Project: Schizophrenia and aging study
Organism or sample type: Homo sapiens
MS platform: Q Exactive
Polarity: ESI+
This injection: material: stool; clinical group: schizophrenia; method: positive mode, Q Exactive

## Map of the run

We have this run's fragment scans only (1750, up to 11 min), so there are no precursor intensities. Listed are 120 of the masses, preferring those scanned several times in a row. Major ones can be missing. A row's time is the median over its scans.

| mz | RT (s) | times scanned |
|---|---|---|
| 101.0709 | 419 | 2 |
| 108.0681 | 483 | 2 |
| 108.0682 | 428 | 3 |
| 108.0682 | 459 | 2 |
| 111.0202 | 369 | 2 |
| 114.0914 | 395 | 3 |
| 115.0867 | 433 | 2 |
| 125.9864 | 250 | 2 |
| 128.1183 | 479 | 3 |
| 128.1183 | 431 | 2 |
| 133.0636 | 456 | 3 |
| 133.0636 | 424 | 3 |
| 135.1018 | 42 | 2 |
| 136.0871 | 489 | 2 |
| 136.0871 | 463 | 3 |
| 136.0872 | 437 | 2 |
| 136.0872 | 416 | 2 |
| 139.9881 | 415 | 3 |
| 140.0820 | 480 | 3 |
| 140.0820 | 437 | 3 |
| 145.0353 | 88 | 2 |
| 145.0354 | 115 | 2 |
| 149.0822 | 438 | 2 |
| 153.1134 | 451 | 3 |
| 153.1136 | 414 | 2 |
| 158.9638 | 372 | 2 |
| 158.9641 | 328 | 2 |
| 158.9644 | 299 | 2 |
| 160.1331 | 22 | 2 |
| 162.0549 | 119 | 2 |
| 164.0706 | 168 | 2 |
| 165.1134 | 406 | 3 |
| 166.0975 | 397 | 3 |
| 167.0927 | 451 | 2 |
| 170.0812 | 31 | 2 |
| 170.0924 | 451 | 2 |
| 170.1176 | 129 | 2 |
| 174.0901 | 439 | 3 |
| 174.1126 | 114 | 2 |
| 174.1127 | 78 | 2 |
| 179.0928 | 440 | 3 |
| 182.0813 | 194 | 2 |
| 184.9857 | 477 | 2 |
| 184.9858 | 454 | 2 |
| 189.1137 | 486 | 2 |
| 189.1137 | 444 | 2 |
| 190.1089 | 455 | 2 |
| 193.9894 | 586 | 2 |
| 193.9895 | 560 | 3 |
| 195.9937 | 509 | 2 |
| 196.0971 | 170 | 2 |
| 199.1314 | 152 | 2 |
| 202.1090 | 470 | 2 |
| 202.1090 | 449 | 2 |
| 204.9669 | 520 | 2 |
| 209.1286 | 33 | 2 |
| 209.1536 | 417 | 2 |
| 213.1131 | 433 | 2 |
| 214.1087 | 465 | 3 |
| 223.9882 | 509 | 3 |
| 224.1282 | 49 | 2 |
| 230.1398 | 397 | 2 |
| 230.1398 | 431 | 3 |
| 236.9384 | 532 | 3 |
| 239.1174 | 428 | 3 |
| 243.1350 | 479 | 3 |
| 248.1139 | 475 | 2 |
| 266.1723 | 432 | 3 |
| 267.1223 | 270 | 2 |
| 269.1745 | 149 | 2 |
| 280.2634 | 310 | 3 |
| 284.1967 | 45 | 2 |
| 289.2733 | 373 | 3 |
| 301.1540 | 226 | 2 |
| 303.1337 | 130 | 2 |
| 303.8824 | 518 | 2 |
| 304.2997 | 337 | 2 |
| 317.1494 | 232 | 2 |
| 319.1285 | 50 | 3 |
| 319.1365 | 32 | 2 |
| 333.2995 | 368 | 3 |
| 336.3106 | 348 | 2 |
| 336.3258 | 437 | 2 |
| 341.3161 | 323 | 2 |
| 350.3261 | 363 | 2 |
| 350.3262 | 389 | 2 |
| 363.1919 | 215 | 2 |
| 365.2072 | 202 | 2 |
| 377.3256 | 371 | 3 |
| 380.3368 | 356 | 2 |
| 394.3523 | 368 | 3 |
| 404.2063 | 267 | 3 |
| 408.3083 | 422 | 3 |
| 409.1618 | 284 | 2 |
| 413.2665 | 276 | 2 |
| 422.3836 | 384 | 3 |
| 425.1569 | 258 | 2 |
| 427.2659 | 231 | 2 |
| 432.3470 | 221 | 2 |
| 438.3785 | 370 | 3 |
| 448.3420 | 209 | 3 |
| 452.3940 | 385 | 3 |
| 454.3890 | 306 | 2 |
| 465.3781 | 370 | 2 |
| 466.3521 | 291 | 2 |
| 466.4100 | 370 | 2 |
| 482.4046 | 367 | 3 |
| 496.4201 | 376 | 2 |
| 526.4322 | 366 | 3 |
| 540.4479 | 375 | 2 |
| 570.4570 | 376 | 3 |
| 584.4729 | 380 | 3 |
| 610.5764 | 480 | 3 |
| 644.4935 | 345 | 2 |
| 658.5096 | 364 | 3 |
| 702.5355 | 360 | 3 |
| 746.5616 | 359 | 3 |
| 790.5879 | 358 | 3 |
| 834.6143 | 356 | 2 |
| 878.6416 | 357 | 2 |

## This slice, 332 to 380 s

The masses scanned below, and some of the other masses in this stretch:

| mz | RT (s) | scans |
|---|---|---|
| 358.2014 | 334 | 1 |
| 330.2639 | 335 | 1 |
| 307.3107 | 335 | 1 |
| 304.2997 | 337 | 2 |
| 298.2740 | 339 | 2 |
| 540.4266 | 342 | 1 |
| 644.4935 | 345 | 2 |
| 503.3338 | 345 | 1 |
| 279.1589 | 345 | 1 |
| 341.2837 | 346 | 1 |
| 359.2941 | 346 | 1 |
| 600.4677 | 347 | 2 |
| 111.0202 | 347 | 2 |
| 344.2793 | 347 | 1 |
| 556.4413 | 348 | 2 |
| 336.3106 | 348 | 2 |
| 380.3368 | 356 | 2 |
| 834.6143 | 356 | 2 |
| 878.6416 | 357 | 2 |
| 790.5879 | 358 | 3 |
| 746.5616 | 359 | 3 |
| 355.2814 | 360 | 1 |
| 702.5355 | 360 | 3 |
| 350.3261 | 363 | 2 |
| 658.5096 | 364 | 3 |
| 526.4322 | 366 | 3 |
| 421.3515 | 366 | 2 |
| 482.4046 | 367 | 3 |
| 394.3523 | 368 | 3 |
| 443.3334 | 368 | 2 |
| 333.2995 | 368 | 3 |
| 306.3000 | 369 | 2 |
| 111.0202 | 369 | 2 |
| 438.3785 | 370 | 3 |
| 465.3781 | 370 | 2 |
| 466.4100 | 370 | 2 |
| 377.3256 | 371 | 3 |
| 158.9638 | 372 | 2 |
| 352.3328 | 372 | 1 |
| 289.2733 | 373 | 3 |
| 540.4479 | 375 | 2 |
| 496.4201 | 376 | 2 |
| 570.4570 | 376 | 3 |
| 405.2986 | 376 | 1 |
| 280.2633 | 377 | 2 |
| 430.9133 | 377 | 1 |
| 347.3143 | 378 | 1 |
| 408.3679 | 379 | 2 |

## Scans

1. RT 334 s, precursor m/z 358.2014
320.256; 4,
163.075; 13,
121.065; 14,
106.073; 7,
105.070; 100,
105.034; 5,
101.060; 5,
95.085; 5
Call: Ion C21H28NO4+, likely [M+NH4]+ of C21H24O4; structure open.
Candidates for C21H24O4 [M+NH4]+, with the chance of each: 3,9-bis(4-methylphenyl)-2,4,8,10-tetraoxaspiro[5.5]undecane, Cc1ccc(C2OCC3(CO2)COC(c2ccc(C)cc2)OC3)cc1 0.26; Cc1ccc(C2OC(C)C3OC(c4ccc(C)cc4)OCC3O2)cc1 0.10; 3,9-bis(2-methylphenyl)-2,4,8,10-tetraoxaspiro[5.5]undecane, Cc1ccccc1C1OCC2(CO1)COC(c1ccccc1C)OC2 0.08; 3,9-bis(3-methylphenyl)-2,4,8,10-tetraoxaspiro[5.5]undecane, Cc1cccc(C2OCC3(CO2)COC(c2cccc(C)c2)OC3)c1 0.08; other 0.48
Peak formulas, by exact mass: 163.075 = C10H11O2+; 121.065 = C8H9O+; 105.070 = C8H9+; 105.034 = C7H5O+; 101.060 = C5H9O2+; 95.085 = C7H11+

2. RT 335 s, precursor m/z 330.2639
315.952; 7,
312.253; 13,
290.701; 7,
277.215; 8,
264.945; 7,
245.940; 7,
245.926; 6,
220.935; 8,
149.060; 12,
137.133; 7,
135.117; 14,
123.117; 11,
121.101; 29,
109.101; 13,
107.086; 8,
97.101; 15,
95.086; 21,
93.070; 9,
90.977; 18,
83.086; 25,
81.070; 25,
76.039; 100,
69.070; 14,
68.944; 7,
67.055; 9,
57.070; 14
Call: The ion is C18H36NO4+. Class: Carboxylic acids and derivatives.
Peak formulas, by exact mass: 312.253 = C18H34NO3+ (loss of H2O); 149.060 = C9H9O2+; 137.133 = C10H17+; 135.117 = C10H15+; 123.117 = C9H15+; 121.101 = C9H13+; 109.101 = C8H13+; 107.086 = C8H11+; 97.101 = C7H13+; 95.086 = C7H11+; 93.070 = C7H9+; 83.086 = C6H11+; 81.070 = C6H9+; 76.039 = C2H6NO2+; 69.070 = C5H9+; 67.055 = C5H7+; 57.070 = C4H9+

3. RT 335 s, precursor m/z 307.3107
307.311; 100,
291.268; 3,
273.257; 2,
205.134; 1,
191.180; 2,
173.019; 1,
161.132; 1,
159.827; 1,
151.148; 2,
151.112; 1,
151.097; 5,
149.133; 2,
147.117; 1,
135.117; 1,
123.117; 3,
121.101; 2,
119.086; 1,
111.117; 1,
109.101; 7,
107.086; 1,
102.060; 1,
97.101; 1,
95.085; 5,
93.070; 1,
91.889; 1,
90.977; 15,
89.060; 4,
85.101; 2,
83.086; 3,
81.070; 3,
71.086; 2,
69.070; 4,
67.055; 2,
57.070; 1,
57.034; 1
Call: Low-mass fragments fit 151.148 C11H19+, 149.133 C11H17+, 135.117 C10H15+, 123.117 C9H15+, 121.101 C9H13+, 111.117 C8H15+, 109.101 C8H13+, 107.086 C8H11+, 97.101 C7H13+, 95.085 C7H11+, 93.070 C7H9+, 89.060 C4H9O2+, 85.101 C6H13+, 83.086 C6H11+, 81.070 C6H9+, 71.086 C5H11+, 69.070 C5H9+, 67.055 C5H7+, 57.070 C4H9+, 57.034 C3H5O+. No formula scored well. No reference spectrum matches.

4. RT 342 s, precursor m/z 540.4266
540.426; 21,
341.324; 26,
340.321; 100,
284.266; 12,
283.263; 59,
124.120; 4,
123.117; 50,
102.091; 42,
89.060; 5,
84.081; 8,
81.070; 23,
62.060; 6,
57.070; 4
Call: Ion C31H58NO6+, likely [M+H]+ of C31H57NO6; structure open. Class: Fatty Acyls.
Candidates for C31H57NO6 [M+H]+, with the chance of each: CCCCCCCCCCCCCCCC(=O)OCCN1C(C)(C)CC(OC(=O)CCC(=O)O)CC1(C)C (in silico) 0.23; other 0.77
Peak formulas, by exact mass: 540.426 = C31H58NO6+ (precursor); 340.321 = C21H42NO2+; 283.263 = C18H35O2+; 123.117 = C9H15+; 102.091 = C5H12NO+; 84.081 = C5H10N+; 81.070 = C6H9+; 62.060 = C2H8NO+; 57.070 = C4H9+

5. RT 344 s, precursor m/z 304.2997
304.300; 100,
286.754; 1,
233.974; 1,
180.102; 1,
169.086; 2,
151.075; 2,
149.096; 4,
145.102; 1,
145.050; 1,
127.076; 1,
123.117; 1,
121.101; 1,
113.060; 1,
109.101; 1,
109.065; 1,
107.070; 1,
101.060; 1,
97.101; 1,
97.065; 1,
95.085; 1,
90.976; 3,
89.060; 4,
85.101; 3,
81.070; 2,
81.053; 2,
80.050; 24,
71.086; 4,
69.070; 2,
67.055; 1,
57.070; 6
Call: [M]+ of C21H38N; a weak lead is Cetylpyridinium, CCCCCCCCCCCCCCCC[n+]1ccccc1 or something close to it. Class: Pyridines and derivatives.
Peak formulas, by exact mass: 304.300 = C21H38N+ (precursor); 145.102 = C11H13+; 123.117 = C9H15+; 121.101 = C9H13+; 109.101 = C8H13+; 97.101 = C7H13+; 95.085 = C7H11+; 85.101 = C6H13+; 81.070 = C6H9+; 80.050 = C5H6N+; 71.086 = C5H11+; 69.070 = C5H9+; 67.055 = C5H7+; 57.070 = C4H9+

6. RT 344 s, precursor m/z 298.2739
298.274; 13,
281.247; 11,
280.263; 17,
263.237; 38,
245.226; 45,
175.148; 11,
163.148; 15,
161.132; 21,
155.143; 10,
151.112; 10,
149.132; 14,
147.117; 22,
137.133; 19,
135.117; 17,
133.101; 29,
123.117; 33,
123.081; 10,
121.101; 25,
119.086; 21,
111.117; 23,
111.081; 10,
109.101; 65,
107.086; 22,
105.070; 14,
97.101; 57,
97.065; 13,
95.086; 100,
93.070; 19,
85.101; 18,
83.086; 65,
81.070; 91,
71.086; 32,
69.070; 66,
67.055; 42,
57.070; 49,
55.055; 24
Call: The ion is C18H36NO2+.
Peak formulas, by exact mass: 298.274 = C18H36NO2+ (precursor); 281.247 = C18H33O2+ (loss of NH3); 280.263 = C18H34NO+ (loss of H2O); 263.237 = C18H31O+ (loss of H2O + NH3); 245.226 = C18H29+ (loss of 2 H2O + NH3); 163.148 = C12H19+; 161.132 = C12H17+; 155.143 = C10H19O+; 151.112 = C10H15O+; 149.132 = C11H17+; 147.117 = C11H15+; 137.133 = C10H17+; 135.117 = C10H15+; 133.101 = C10H13+; 123.117 = C9H15+; 123.081 = C8H11O+; 121.101 = C9H13+; 119.086 = C9H11+; 111.117 = C8H15+; 111.081 = C7H11O+; 109.101 = C8H13+; 107.086 = C8H11+; 105.070 = C8H9+; 97.101 = C7H13+; 97.065 = C6H9O+; 95.086 = C7H11+; 93.070 = C7H9+; 85.101 = C6H13+; 83.086 = C6H11+; 81.070 = C6H9+; 71.086 = C5H11+; 69.070 = C5H9+; 67.055 = C5H7+; 57.070 = C4H9+; 55.055 = C4H7+

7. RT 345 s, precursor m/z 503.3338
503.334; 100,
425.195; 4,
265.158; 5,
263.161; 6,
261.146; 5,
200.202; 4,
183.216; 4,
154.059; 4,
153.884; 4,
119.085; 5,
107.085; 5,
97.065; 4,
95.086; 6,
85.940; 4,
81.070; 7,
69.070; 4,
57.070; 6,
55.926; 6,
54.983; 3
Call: The ion is C28H48NaO6+.
Peak formulas, by exact mass: 503.334 = C28H48NaO6+ (precursor); 265.158 = C19H21O+; 263.161 = C14H24NaO3+; 261.146 = C14H22NaO3+; 119.085 = C9H11+; 107.085 = C8H11+; 97.065 = C6H9O+; 95.086 = C7H11+; 81.070 = C6H9+; 69.070 = C5H9+; 57.070 = C4H9+

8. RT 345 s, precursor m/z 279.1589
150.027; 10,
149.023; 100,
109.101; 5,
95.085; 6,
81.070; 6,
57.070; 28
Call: Formula C16H22O4, ion [M+H]+. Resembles Dibutyl phthalate (CCCCOC(=O)c1ccccc1C(=O)OCCCC) but not peak for peak; possibly an isomer. The isomer O=C1CCC2(CC1)OOC1(O2)C2CC3CC(C2)CC1C3 fits about as well.
Peak formulas, by exact mass: 149.023 = C8H5O3+; 109.101 = C8H13+; 95.085 = C7H11+; 81.070 = C6H9+; 57.070 = C4H9+

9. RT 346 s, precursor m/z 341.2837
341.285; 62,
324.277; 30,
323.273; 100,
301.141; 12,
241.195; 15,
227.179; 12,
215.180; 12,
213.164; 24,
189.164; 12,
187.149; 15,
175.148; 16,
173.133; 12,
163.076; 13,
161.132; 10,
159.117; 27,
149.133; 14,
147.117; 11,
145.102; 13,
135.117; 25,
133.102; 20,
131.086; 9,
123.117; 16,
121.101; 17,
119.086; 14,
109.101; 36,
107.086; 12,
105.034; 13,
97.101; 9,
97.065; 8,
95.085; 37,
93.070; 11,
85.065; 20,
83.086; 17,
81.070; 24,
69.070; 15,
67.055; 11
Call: The ion is C24H37O+. Class: Steroids and steroid derivatives.
Peak formulas, by exact mass: 341.285 = C24H37O+ (precursor); 323.273 = C24H35+ (loss of H2O); 241.195 = C18H25+; 227.179 = C17H23+; 215.180 = C16H23+; 213.164 = C16H21+; 189.164 = C14H21+; 187.149 = C14H19+; 175.148 = C13H19+; 173.133 = C13H17+; 161.132 = C12H17+; 159.117 = C12H15+; 149.133 = C11H17+; 147.117 = C11H15+; 145.102 = C11H13+; 135.117 = C10H15+; 133.102 = C10H13+; 131.086 = C10H11+; 123.117 = C9H15+; 121.101 = C9H13+; 119.086 = C9H11+; 109.101 = C8H13+; 107.086 = C8H11+; 105.034 = C7H5O+; 97.101 = C7H13+; 97.065 = C6H9O+; 95.085 = C7H11+; 93.070 = C7H9+; 85.065 = C5H9O+; 83.086 = C6H11+; 81.070 = C6H9+; 69.070 = C5H9+; 67.055 = C5H7+

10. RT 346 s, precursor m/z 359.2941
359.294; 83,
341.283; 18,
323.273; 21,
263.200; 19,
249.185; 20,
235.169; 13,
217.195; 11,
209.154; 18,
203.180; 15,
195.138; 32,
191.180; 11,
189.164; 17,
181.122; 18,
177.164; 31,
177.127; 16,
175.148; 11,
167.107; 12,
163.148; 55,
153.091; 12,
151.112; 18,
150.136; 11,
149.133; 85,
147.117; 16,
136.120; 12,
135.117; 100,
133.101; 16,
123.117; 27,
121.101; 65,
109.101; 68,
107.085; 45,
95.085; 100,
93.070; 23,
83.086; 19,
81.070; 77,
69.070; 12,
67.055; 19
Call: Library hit: Lithocholic acid; C24H40O3; [M+H-H2O]+; CC(CCC(=O)O)C1CCC2C3CCC4CC(O)CCC4(C)C3CCC12C. (Lipids and lipid-like molecules > Steroids and steroid derivatives).
Peak formulas, by exact mass: 359.294 = C24H39O2+ (precursor); 341.283 = C24H37O+ (loss of H2O); 323.273 = C24H35+ (loss of 2 H2O); 263.200 = C17H27O2+ (loss of C7H12); 249.185 = C16H25O2+; 235.169 = C15H23O2+; 217.195 = C16H25+; 209.154 = C13H21O2+; 203.180 = C15H23+; 195.138 = C12H19O2+; 191.180 = C14H23+; 189.164 = C14H21+; 181.122 = C11H17O2+; 177.164 = C13H21+; 177.127 = C12H17O+; 175.148 = C13H19+; 167.107 = C10H15O2+; 163.148 = C12H19+; 153.091 = C9H13O2+; 151.112 = C10H15O+; 149.133 = C11H17+; 147.117 = C11H15+; 135.117 = C10H15+; 133.101 = C10H13+; 123.117 = C9H15+; 121.101 = C9H13+; 109.101 = C8H13+; 107.085 = C8H11+; 95.085 = C7H11+; 93.070 = C7H9+; 83.086 = C6H11+; 81.070 = C6H9+; 69.070 = C5H9+; 67.055 = C5H7+

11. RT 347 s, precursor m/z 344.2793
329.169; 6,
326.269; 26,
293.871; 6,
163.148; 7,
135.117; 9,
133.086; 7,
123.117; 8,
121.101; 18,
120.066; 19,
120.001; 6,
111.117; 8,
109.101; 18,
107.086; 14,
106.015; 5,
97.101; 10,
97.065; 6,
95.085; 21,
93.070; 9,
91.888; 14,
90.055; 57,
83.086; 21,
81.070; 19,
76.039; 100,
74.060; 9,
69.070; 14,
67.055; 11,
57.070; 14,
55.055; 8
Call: The ion is C19H38NO4+.
Peak formulas, by exact mass: 326.269 = C19H36NO3+ (loss of H2O); 163.148 = C12H19+; 135.117 = C10H15+; 123.117 = C9H15+; 121.101 = C9H13+; 120.066 = C4H10NO3+; 111.117 = C8H15+; 109.101 = C8H13+; 107.086 = C8H11+; 97.101 = C7H13+; 97.065 = C6H9O+; 95.085 = C7H11+; 93.070 = C7H9+; 90.055 = C3H8NO2+; 83.086 = C6H11+; 81.070 = C6H9+; 76.039 = C2H6NO2+; 74.060 = C3H8NO+; 69.070 = C5H9+; 67.055 = C5H7+; 57.070 = C4H9+; 55.055 = C4H7+

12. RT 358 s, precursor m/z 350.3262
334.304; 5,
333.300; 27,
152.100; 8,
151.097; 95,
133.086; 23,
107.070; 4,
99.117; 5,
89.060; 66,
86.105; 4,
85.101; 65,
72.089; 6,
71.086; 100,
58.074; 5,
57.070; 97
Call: [M+NH4]+ of C19H40O4; a weak lead is 2-[2-(2-tridecoxyethoxy)ethoxy]ethanol, CCCCCCCCCCCCCOCCOCCOCCO or something close to it.
Peak formulas, by exact mass: 333.300 = C19H41O4+ (loss of NH3); 151.097 = C6H15O4+; 107.070 = C4H11O3+; 99.117 = C7H15+; 85.101 = C6H13+; 71.086 = C5H11+; 57.070 = C4H9+

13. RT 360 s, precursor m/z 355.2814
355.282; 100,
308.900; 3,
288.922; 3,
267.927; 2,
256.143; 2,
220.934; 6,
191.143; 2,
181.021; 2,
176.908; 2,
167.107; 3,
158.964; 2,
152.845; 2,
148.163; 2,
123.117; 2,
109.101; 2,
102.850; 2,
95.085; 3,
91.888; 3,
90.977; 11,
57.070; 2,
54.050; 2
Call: Elutes with scan 12, and the two masses fit one molecule, C19H40O4, as [M+NH4]+ there and [M+Na]+ here. The ion is then C19H40NaO4+.

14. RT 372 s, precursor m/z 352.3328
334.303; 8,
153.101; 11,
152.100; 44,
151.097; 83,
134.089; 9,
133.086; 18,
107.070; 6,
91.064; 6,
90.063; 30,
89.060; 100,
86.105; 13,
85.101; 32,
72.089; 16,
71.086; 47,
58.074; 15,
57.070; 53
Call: Low-mass fragments fit 151.097 C6H15O4+, 133.086 C6H13O3+, 107.070 C4H11O3+, 89.060 C4H9O2+, 85.101 C6H13+, 71.086 C5H11+, 57.070 C4H9+. No formula scored well. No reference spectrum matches.

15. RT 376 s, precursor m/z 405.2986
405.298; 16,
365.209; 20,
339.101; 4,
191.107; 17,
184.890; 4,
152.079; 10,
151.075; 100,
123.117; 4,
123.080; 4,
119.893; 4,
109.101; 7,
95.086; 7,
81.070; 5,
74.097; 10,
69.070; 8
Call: [M+H]+ of C25H40O4; a weak lead is 11'-Carboxy-gamma-chromanol, Cc1c(O)cc2c(c1C)OC(C)(CCCC(C)CCCC(C)CCC(=O)O)CC2 or something close to it.
Peak formulas, by exact mass: 405.298 = C25H41O4+ (precursor); 191.107 = C12H15O2+; 151.075 = C9H11O2+; 123.117 = C9H15+; 123.080 = C8H11O+; 109.101 = C8H13+; 95.086 = C7H11+; 81.070 = C6H9+; 69.070 = C5H9+

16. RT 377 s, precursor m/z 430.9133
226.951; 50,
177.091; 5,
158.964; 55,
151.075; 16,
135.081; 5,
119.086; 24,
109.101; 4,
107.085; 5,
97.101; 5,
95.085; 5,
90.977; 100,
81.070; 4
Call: Likely salt cluster ion.

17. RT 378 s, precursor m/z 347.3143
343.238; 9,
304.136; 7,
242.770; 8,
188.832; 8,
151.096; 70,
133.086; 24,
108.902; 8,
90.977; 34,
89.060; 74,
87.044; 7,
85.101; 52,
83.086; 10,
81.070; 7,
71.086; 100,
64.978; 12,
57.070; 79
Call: [M+H]+ of C20H42O4; a weak lead is 2-[2-(2-tetradecoxyethoxy)ethoxy]ethanol, CCCCCCCCCCCCCCOCCOCCOCCO or something close to it. Class: Organooxygen compounds.
Peak formulas, by exact mass: 151.096 = C6H15O4+; 87.044 = C4H7O2+; 85.101 = C6H13+; 83.086 = C6H11+; 81.070 = C6H9+; 71.086 = C5H11+; 57.070 = C4H9+

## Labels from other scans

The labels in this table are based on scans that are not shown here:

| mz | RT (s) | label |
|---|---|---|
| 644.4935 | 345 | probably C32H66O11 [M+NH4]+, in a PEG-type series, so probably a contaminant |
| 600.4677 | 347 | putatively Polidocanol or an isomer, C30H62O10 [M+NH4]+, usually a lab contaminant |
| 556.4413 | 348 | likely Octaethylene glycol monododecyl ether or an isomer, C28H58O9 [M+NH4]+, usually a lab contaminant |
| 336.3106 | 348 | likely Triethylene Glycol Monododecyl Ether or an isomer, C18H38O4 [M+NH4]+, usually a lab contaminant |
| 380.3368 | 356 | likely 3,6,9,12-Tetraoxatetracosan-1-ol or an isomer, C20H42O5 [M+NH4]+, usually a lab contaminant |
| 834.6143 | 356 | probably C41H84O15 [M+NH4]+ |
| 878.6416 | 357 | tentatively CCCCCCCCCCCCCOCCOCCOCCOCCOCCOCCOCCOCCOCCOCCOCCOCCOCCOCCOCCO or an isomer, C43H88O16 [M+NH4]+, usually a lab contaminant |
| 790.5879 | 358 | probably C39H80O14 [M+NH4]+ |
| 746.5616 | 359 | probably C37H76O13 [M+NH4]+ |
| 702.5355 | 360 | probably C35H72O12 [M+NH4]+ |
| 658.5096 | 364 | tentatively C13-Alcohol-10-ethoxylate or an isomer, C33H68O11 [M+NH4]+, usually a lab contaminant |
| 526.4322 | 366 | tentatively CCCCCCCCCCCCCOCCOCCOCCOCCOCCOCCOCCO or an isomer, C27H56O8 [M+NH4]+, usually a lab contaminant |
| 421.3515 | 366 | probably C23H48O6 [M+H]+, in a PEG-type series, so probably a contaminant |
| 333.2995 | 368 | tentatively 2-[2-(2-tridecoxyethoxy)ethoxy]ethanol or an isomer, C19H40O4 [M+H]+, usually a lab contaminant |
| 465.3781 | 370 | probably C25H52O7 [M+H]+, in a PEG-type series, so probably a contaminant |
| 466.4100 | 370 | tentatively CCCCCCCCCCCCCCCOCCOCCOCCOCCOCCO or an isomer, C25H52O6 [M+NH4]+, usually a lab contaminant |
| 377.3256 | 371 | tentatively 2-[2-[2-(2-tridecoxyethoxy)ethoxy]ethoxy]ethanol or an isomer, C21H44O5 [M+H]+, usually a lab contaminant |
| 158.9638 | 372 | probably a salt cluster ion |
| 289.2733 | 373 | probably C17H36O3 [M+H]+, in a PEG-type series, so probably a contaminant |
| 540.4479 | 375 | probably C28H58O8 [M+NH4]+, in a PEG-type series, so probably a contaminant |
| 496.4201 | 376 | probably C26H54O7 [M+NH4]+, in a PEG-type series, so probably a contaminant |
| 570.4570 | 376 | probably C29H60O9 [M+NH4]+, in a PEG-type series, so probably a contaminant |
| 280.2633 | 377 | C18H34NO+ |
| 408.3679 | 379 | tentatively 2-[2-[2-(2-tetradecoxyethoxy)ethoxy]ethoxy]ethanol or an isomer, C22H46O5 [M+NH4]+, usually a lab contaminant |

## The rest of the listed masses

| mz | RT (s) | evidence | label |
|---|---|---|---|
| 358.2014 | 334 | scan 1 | probably C21H24O4 [M+NH4]+ |
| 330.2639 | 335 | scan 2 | C18H36NO4+ |
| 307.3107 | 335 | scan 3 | unknown |
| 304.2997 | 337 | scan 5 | tentatively Cetylpyridinium or an isomer, C21H38N [M]+, usually a lab contaminant |
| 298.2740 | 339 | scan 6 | C18H36NO2+ |
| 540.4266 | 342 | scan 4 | probably C31H57NO6 [M+H]+ |
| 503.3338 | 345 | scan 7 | C28H48NaO6+ |
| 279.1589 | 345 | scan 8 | tentatively Dibutyl phthalate or an isomer, C16H22O4 [M+H]+, usually a lab contaminant |
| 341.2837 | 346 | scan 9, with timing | probably [M+H-2H2O]+ of the molecule that gives 359.2941 (putatively Lithocholic acid) |
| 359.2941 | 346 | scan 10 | putatively Lithocholic acid, C24H40O3 [M+H-H2O]+ |
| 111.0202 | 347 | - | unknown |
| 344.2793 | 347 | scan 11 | C19H38NO4+ |
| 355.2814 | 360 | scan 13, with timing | probably [M+Na]+ of the molecule that gives 350.3261 (tentatively 2-[2-(2-tridecoxyethoxy)ethoxy]ethanol or an isomer), usually a lab contaminant |
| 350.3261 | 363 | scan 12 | tentatively 2-[2-(2-tridecoxyethoxy)ethoxy]ethanol or an isomer, C19H40O4 [M+NH4]+, usually a lab contaminant |
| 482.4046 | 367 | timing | probably [M+NH4]+ of the molecule that gives 465.3781 (C25H52O7), in a PEG-type series, so probably a contaminant |
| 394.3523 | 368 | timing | probably [M+NH4]+ of the molecule that gives 377.3256 (C21H44O5), usually a lab contaminant |
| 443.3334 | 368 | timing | probably [M+Na]+ of the molecule that gives 421.3515 (C23H48O6), in a PEG-type series, so probably a contaminant |
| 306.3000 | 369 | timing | probably [M+NH4]+ of the molecule that gives 289.2733 (C17H36O3), in a PEG-type series, so probably a contaminant |
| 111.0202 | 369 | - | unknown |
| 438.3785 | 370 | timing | probably [M+NH4]+ of the molecule that gives 421.3515 (C23H48O6), in a PEG-type series, so probably a contaminant |
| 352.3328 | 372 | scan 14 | unknown |
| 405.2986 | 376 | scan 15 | tentatively 11'-Carboxy-gamma-chromanol or an isomer, C25H40O4 [M+H]+ |
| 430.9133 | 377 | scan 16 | probably a salt cluster ion |
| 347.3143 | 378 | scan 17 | tentatively 2-[2-(2-tetradecoxyethoxy)ethoxy]ethanol or an isomer, C20H42O4 [M+H]+, usually a lab contaminant |

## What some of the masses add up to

- At 346 s, 2 masses probably come from one molecule, putatively Lithocholic acid (C24H40O3): 359.2941 [M+H-H2O]+ and 341.2837 [M+H-2H2O]+.
- At 363 s, 2 masses probably come from one molecule, tentatively 2-[2-(2-tridecoxyethoxy)ethoxy]ethanol or an isomer (C19H40O4), usually a lab contaminant: 350.3261 [M+NH4]+ and 355.2814 [M+Na]+.
- At 366 s, 3 masses probably come from one molecule, C23H48O6, in a PEG-type series, so probably a contaminant: 421.3515 [M+H]+, 443.3334 [M+Na]+ and 438.3785 [M+NH4]+.
- At 370 s, 2 masses probably come from one molecule, C25H52O7, in a PEG-type series, so probably a contaminant: 465.3781 [M+H]+ and 482.4046 [M+NH4]+.
- At 371 s, 2 masses probably come from one molecule, tentatively 2-[2-[2-(2-tridecoxyethoxy)ethoxy]ethoxy]ethanol or an isomer (C21H44O5), usually a lab contaminant: 377.3256 [M+H]+ and 394.3523 [M+NH4]+.
- At 373 s, 2 masses probably come from one molecule, C17H36O3, in a PEG-type series, so probably a contaminant: 289.2733 [M+H]+ and 306.3000 [M+NH4]+.